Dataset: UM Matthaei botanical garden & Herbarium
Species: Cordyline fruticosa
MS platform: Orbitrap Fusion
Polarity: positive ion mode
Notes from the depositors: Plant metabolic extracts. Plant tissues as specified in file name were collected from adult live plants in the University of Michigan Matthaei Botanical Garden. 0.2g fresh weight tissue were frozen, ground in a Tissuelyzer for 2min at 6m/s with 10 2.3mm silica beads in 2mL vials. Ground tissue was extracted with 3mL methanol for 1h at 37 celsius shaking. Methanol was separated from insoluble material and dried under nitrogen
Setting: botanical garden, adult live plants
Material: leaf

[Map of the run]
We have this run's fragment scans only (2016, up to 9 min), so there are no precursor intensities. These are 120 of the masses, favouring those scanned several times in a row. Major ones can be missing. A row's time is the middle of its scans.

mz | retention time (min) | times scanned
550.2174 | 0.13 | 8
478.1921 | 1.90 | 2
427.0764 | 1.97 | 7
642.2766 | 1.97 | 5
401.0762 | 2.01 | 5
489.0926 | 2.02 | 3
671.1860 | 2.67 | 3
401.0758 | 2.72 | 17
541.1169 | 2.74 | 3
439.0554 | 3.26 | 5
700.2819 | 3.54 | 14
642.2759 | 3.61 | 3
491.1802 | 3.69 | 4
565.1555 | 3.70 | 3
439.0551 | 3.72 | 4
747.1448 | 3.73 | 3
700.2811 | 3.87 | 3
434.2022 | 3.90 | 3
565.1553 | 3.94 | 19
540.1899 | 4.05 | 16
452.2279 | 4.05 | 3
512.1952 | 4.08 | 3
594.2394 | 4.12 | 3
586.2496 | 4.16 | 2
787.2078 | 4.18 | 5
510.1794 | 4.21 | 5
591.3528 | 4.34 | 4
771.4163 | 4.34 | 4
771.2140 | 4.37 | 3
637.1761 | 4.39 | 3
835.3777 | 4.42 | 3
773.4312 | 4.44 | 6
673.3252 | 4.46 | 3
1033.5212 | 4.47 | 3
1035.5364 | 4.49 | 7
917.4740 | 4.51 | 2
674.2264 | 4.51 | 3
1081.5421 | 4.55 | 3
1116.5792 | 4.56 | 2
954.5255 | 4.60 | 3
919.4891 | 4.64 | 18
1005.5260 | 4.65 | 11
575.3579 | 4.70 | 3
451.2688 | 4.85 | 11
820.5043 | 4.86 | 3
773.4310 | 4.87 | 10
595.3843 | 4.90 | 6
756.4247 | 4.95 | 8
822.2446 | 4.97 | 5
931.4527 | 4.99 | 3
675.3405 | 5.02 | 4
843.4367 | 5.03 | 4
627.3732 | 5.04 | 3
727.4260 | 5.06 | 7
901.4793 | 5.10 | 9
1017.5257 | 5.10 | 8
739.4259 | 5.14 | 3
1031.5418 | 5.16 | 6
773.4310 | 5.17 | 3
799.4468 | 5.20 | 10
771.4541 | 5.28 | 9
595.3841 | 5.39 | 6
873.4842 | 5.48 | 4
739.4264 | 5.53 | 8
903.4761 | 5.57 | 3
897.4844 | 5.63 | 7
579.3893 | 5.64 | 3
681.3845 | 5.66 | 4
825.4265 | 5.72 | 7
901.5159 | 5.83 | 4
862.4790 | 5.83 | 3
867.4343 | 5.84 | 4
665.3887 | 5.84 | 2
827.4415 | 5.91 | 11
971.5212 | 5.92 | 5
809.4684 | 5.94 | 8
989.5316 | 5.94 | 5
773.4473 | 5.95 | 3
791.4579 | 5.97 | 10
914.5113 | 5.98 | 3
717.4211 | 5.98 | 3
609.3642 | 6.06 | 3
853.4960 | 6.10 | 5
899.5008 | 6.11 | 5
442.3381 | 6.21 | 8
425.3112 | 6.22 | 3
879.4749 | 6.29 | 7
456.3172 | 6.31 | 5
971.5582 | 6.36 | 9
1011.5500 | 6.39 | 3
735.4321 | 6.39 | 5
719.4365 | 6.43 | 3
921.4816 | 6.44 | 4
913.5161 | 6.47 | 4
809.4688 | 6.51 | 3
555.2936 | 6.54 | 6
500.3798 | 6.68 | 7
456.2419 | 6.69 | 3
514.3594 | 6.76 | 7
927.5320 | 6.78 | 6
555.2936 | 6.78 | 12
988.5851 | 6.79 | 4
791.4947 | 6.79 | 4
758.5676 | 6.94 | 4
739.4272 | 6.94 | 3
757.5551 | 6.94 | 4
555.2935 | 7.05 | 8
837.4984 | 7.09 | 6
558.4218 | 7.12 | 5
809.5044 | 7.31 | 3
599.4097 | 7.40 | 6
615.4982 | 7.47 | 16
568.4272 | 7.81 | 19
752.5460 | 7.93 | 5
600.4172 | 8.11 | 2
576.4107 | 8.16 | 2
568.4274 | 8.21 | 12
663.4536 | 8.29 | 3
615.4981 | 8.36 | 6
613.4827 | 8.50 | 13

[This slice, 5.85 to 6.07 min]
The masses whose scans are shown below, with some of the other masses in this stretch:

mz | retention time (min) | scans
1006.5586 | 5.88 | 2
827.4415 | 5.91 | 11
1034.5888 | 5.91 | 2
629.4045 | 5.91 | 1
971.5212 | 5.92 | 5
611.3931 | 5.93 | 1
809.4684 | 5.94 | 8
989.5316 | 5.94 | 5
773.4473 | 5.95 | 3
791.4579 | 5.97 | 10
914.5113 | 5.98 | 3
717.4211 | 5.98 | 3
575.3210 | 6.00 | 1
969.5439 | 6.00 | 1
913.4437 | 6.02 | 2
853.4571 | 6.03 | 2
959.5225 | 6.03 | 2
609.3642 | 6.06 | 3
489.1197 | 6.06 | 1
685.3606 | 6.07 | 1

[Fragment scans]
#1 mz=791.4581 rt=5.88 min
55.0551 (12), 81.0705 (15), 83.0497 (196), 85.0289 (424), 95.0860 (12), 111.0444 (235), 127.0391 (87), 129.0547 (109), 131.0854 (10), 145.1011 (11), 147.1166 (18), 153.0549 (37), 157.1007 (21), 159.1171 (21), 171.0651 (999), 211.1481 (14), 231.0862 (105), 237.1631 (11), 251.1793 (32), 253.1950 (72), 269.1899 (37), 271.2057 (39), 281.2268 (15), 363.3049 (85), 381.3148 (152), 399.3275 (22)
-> Tentative composition C43H67O13+.
Fragment ions:
  m/z 83.0497 C5H7O+
  m/z 85.0289 C4H5O2+
  m/z 111.0444 C6H7O2+
  m/z 129.0547 C6H9O3+
  m/z 171.0651 C8H11O4+
  m/z 231.0862 C10H15O6+
  m/z 253.1950 C19H25+
  m/z 363.3049 C27H39+
  m/z 381.3148 C27H41O+

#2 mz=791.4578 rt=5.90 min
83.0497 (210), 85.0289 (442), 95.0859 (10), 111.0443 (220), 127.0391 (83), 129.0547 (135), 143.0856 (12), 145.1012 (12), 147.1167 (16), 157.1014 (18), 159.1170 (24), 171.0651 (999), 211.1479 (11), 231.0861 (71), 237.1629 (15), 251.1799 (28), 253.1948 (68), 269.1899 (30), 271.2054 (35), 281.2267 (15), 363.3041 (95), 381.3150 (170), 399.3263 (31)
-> Tentative composition C43H67O13+. Likely class: Steroids and steroid derivatives.
Fragment ions:
  m/z 83.0497 C5H7O+
  m/z 85.0289 C4H5O2+
  m/z 111.0443 C6H7O2+
  m/z 129.0547 C6H9O3+
  m/z 171.0651 C8H11O4+
  m/z 231.0861 C10H15O6+
  m/z 253.1948 C19H25+
  m/z 363.3041 C27H39+
  m/z 381.3150 C27H41O+

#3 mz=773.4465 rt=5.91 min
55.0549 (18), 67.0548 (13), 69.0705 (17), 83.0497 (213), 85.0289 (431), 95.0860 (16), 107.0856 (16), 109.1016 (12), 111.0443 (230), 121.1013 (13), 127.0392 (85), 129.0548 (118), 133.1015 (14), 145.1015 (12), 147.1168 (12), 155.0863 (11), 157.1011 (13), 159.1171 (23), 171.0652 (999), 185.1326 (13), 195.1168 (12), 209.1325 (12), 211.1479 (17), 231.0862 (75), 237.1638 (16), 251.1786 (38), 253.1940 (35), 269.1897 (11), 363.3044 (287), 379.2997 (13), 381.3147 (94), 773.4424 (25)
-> Tentative composition C43H65O12+.
Fragment ions:
  m/z 83.0497 C5H7O+
  m/z 85.0289 C4H5O2+
  m/z 111.0443 C6H7O2+
  m/z 129.0548 C6H9O3+
  m/z 171.0652 C8H11O4+
  m/z 231.0862 C10H15O6+
  m/z 363.3044 C27H39+
  m/z 381.3147 C27H41O+
  m/z 773.4424 precursor

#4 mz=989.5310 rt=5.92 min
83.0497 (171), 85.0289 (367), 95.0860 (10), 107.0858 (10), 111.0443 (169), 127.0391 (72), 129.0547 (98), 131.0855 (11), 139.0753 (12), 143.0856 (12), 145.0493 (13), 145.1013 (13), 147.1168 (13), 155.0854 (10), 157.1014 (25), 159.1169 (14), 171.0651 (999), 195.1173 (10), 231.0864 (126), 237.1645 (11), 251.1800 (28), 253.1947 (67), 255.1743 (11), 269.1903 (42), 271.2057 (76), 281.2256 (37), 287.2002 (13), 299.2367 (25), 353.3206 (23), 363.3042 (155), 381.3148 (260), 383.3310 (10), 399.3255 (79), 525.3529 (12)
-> Tentative composition C49H81O20+.
Fragment ions:
  m/z 83.0497 C5H7O+
  m/z 85.0289 C4H5O2+
  m/z 111.0443 C6H7O2+
  m/z 129.0547 C6H9O3+
  m/z 171.0651 C8H11O4+
  m/z 231.0864 C10H15O6+
  m/z 253.1947 C19H25+
  m/z 269.1903 C19H25O+
  m/z 271.2057 C19H27O+
  m/z 363.3042 C27H39+
  m/z 381.3148 C27H41O+
  m/z 399.3255 C27H43O2+

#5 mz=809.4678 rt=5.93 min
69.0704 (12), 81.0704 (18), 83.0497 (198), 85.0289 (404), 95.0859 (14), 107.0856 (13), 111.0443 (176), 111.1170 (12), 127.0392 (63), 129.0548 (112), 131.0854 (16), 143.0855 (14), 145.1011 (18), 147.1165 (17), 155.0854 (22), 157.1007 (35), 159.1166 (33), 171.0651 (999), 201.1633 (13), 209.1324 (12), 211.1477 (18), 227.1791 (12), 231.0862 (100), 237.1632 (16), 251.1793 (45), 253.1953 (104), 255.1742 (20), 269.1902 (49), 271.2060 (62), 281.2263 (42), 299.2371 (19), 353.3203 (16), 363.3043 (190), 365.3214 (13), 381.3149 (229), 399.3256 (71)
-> The ion is C43H69O14+.
Fragment ions:
  m/z 83.0497 C5H7O+
  m/z 85.0289 C4H5O2+
  m/z 111.0443 C6H7O2+
  m/z 129.0548 C6H9O3+
  m/z 171.0651 C8H11O4+
  m/z 231.0862 C10H15O6+
  m/z 251.1793 C19H23+
  m/z 253.1953 C19H25+
  m/z 269.1902 C19H25O+
  m/z 271.2060 C19H27O+
  m/z 281.2263 C21H29+
  m/z 363.3043 C27H39+
  m/z 381.3149 C27H41O+
  m/z 399.3256 C27H43O2+

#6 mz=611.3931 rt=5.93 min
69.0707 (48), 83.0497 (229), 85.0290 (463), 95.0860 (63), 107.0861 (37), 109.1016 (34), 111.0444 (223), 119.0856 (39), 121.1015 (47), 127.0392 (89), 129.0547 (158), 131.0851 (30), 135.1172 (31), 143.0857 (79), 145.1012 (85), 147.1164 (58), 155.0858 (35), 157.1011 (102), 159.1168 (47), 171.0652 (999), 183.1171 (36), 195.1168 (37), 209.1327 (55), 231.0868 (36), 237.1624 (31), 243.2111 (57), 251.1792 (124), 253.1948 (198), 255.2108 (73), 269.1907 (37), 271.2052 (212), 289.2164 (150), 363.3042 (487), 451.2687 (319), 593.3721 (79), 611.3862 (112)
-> Tentative composition C37H55O7+.
Fragment ions:
  m/z 69.0707 C5H9+
  m/z 83.0497 C5H7O+
  m/z 85.0290 C4H5O2+
  m/z 95.0860 C7H11+
  m/z 111.0444 C6H7O2+
  m/z 121.1015 C9H13+
  m/z 129.0547 C6H9O3+
  m/z 143.0857 C11H11+
  m/z 145.1012 C11H13+
  m/z 147.1164 C11H15+
  m/z 157.1011 C12H13+
  m/z 159.1168 C12H15+
  m/z 171.0652 C8H11O4+
  m/z 209.1327 C16H17+
  m/z 243.2111 C18H27+
  m/z 251.1792 C19H23+
  m/z 253.1948 C19H25+
  m/z 255.2108 C19H27+
  m/z 271.2052 C19H27O+
  m/z 289.2164 C19H29O2+
  m/z 363.3042 C27H39+
  m/z 451.2687 C25H39O7+ loss of C12H16

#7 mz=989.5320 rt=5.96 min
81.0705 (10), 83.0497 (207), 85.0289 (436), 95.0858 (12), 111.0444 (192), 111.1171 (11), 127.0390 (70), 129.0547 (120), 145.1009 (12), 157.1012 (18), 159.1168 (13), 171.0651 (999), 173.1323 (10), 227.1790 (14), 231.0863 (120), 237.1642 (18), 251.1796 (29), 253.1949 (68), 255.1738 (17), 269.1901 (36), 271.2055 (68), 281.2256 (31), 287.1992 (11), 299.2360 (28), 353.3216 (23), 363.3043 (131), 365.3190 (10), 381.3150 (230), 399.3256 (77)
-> Tentative composition C49H81O20+.
Fragment ions:
  m/z 83.0497 C5H7O+
  m/z 85.0289 C4H5O2+
  m/z 111.0444 C6H7O2+
  m/z 129.0547 C6H9O3+
  m/z 171.0651 C8H11O4+
  m/z 231.0863 C10H15O6+
  m/z 253.1949 C19H25+
  m/z 271.2055 C19H27O+
  m/z 363.3043 C27H39+
  m/z 381.3150 C27H41O+
  m/z 399.3256 C27H43O2+

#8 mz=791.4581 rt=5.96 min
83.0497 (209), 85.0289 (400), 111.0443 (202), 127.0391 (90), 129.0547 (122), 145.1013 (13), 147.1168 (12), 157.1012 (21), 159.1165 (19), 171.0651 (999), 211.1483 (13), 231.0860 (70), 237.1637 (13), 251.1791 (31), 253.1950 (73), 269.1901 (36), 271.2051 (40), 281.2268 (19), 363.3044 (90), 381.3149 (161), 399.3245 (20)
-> Tentative composition C43H67O13+.
Fragment ions:
  m/z 83.0497 C5H7O+
  m/z 85.0289 C4H5O2+
  m/z 111.0443 C6H7O2+
  m/z 129.0547 C6H9O3+
  m/z 171.0651 C8H11O4+
  m/z 231.0860 C10H15O6+
  m/z 253.1950 C19H25+
  m/z 271.2051 C19H27O+
  m/z 363.3044 C27H39+
  m/z 381.3149 C27H41O+

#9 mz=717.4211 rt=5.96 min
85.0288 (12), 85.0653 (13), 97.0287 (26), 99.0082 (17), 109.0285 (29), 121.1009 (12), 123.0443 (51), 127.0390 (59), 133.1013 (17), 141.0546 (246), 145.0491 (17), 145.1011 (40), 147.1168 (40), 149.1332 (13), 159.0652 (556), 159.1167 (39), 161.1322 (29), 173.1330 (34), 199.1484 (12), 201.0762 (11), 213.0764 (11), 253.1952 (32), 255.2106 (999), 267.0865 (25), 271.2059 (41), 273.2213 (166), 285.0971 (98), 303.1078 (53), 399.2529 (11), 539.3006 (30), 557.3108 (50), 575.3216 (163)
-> Ranked ion formulas (unconfirmed): C40H61O11+, score 0.66. Top candidate: [M+H]+ of C40H60O11. Assuming C40H61O11+: assigned ions: 575.3216 C32H47O9+, 557.3108 C32H45O8+, 303.1078 C13H19O8+, 285.0971 C13H17O7+, 273.2213 C19H29O+, 271.2059 C19H27O+, 255.2106 C19H27+, 159.0652 C7H11O4+, 147.1168 C11H15+, 141.0546 C7H9O3+, 123.0443 C7H7O2+. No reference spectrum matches.

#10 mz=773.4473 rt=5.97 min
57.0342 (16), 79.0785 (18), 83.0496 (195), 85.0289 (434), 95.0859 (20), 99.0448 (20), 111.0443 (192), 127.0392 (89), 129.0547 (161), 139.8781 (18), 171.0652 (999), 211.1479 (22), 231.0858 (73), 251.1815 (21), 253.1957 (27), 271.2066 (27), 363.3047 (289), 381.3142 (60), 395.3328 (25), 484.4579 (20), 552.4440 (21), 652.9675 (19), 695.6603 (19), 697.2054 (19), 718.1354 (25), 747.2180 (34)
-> Tentative composition C43H65O12+.
Fragment ions:
  m/z 83.0496 C5H7O+
  m/z 85.0289 C4H5O2+
  m/z 111.0443 C6H7O2+
  m/z 129.0547 C6H9O3+
  m/z 171.0652 C8H11O4+
  m/z 231.0858 C10H15O6+
  m/z 363.3047 C27H39+
  m/z 381.3142 C27H41O+

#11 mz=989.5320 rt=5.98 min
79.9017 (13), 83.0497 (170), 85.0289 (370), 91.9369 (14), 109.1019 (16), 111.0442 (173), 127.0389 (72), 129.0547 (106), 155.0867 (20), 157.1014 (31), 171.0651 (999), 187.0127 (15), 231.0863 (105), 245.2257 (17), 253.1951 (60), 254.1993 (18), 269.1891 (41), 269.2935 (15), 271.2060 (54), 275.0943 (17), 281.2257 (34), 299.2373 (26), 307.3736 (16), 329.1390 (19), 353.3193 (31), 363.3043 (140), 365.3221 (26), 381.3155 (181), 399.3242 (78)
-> Tentative composition C49H81O20+.
Fragment ions:
  m/z 83.0497 C5H7O+
  m/z 85.0289 C4H5O2+
  m/z 111.0442 C6H7O2+
  m/z 129.0547 C6H9O3+
  m/z 171.0651 C8H11O4+
  m/z 231.0863 C10H15O6+
  m/z 253.1951 C19H25+
  m/z 269.1891 C19H25O+
  m/z 271.2060 C19H27O+
  m/z 363.3043 C27H39+
  m/z 381.3155 C27H41O+
  m/z 399.3242 C27H43O2+

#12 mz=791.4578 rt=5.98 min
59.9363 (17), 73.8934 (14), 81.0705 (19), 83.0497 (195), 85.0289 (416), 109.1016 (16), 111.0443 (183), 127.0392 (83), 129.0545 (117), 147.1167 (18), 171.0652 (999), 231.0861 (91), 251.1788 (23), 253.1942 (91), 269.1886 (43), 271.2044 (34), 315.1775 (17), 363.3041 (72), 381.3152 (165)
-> Tentative composition C43H67O13+.
Fragment ions:
  m/z 83.0497 C5H7O+
  m/z 85.0289 C4H5O2+
  m/z 111.0443 C6H7O2+
  m/z 129.0545 C6H9O3+
  m/z 171.0652 C8H11O4+
  m/z 231.0861 C10H15O6+
  m/z 253.1942 C19H25+
  m/z 363.3041 C27H39+
  m/z 381.3152 C27H41O+

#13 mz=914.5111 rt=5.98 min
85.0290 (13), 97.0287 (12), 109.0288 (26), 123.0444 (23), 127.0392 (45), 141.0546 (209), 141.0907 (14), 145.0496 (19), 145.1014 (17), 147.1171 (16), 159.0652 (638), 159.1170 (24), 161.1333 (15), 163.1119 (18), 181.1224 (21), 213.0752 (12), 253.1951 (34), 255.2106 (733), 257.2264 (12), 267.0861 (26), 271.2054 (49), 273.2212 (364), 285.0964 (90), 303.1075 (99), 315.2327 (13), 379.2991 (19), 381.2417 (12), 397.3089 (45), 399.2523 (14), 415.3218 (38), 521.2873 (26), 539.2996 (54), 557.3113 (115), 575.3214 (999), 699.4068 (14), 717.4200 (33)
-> Likely formula C46H72O17 ([M+NH4]+, ion C46H76NO17+).
Fragment ions:
  m/z 141.0546 C7H9O3+
  m/z 159.0652 C7H11O4+
  m/z 255.2106 C19H27+
  m/z 271.2054 C19H27O+
  m/z 273.2212 C19H29O+
  m/z 285.0964 C13H17O7+
  m/z 303.1075 C13H19O8+
  m/z 397.3089 C27H41O2+
  m/z 557.3113 C32H45O8+
  m/z 575.3214 C32H47O9+

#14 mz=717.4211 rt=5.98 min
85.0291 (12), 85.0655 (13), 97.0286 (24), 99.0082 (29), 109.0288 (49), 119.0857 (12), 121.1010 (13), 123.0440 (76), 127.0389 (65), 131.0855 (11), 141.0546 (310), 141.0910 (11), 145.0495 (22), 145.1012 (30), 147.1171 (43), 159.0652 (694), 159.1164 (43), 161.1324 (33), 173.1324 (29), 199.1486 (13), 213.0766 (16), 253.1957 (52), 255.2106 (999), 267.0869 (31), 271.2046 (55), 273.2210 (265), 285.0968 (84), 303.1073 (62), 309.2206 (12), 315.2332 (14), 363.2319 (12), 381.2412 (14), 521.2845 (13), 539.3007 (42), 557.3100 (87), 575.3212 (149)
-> Tentative composition C40H61O11+. This ion alone may not settle the call.
Fragment ions:
  m/z 109.0288 C6H5O2+
  m/z 123.0440 C7H7O2+
  m/z 141.0546 C7H9O3+
  m/z 147.1171 C11H15+
  m/z 159.0652 C7H11O4+
  m/z 159.1164 C12H15+
  m/z 253.1957 C19H25+
  m/z 255.2106 C19H27+
  m/z 271.2046 C19H27O+
  m/z 273.2210 C19H29O+
  m/z 285.0968 C13H17O7+
  m/z 303.1073 C13H19O8+
  m/z 539.3007 C32H43O7+ loss of C8H18O4
  m/z 557.3100 C32H45O8+ loss of C8H16O3
  m/z 575.3212 C32H47O9+ loss of C8H14O2

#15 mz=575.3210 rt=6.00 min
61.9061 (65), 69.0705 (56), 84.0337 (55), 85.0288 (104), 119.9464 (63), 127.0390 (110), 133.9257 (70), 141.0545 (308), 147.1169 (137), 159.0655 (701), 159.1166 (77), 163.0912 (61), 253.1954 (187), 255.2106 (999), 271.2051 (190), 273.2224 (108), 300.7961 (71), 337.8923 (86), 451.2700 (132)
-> The ion is C32H47O9+.
Fragment ions:
  m/z 69.0705 C5H9+
  m/z 85.0288 C4H5O2+
  m/z 141.0545 C7H9O3+
  m/z 147.1169 C11H15+
  m/z 159.0655 C7H11O4+
  m/z 159.1166 C12H15+
  m/z 253.1954 C19H25+
  m/z 255.2106 C19H27+
  m/z 271.2051 C19H27O+
  m/z 273.2224 C19H29O+
  m/z 451.2700 C25H39O7+ loss of C7H8O2

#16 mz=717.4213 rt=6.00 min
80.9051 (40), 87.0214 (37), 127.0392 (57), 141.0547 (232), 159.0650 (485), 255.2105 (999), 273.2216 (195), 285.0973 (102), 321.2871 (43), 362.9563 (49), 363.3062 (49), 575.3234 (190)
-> Tentative composition C40H61O11+. This ion alone may not settle the call.
Fragment ions:
  m/z 141.0547 C7H9O3+
  m/z 159.0650 C7H11O4+
  m/z 255.2105 C19H27+
  m/z 273.2216 C19H29O+
  m/z 285.0973 C13H17O7+
  m/z 363.3062 C27H39+
  m/z 575.3234 C32H47O9+ loss of C8H14O2

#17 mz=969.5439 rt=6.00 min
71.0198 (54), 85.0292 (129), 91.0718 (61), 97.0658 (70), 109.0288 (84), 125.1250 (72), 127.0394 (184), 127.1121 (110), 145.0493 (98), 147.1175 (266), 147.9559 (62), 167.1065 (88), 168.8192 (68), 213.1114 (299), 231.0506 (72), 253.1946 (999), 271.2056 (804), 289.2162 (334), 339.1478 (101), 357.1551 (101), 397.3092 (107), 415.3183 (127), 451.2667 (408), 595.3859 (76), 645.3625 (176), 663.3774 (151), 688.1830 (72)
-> Fragments with one fitting formula: 147.1175 C11H15+, 127.1121 C8H15O+, 109.0288 C6H5O2+, 85.0292 C4H5O2+. No formula scored well. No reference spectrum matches.

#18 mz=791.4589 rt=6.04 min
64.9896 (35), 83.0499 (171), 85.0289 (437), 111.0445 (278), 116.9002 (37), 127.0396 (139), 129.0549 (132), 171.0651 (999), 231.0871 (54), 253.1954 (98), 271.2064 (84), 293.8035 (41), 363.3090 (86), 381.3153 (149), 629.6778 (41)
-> Tentative composition C43H67O13+.
Fragment ions:
  m/z 83.0499 C5H7O+
  m/z 85.0289 C4H5O2+
  m/z 111.0445 C6H7O2+
  m/z 129.0549 C6H9O3+
  m/z 171.0651 C8H11O4+
  m/z 231.0871 C10H15O6+
  m/z 253.1954 C19H25+
  m/z 271.2064 C19H27O+
  m/z 363.3090 C20H43O5+
  m/z 381.3153 C27H41O+

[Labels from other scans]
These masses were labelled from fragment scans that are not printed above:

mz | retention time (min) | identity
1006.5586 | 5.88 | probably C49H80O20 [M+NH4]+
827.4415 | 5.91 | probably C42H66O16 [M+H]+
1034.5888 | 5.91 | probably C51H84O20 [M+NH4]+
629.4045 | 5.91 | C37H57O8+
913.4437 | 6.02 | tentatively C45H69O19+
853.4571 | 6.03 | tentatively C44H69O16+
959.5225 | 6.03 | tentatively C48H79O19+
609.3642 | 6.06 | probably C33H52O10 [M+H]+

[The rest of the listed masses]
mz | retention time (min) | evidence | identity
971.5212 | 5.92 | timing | probably [M+H-H2O]+ of the molecule that gives 1006.5586 (C49H80O20)
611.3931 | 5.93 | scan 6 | tentatively C37H55O7+
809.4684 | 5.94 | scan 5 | C43H69O14+
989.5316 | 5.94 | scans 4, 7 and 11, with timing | probably [M+H]+ of the molecule that gives 1006.5586 (C49H80O20)
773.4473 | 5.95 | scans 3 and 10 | tentatively C43H65O12+
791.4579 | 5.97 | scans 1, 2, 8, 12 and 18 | tentatively C43H67O13+
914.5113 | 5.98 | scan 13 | probably C46H72O17 [M+NH4]+
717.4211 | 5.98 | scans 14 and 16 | tentatively C40H61O11+
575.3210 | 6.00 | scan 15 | C32H47O9+
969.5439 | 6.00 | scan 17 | unassigned
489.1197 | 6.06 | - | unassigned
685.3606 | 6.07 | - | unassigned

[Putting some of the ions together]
- At 5.88 min, 3 masses probably come from one molecule, C49H80O20: 1006.5586 [M+NH4]+, 989.5316 [M+H]+ and 971.5212 [M+H-H2O]+.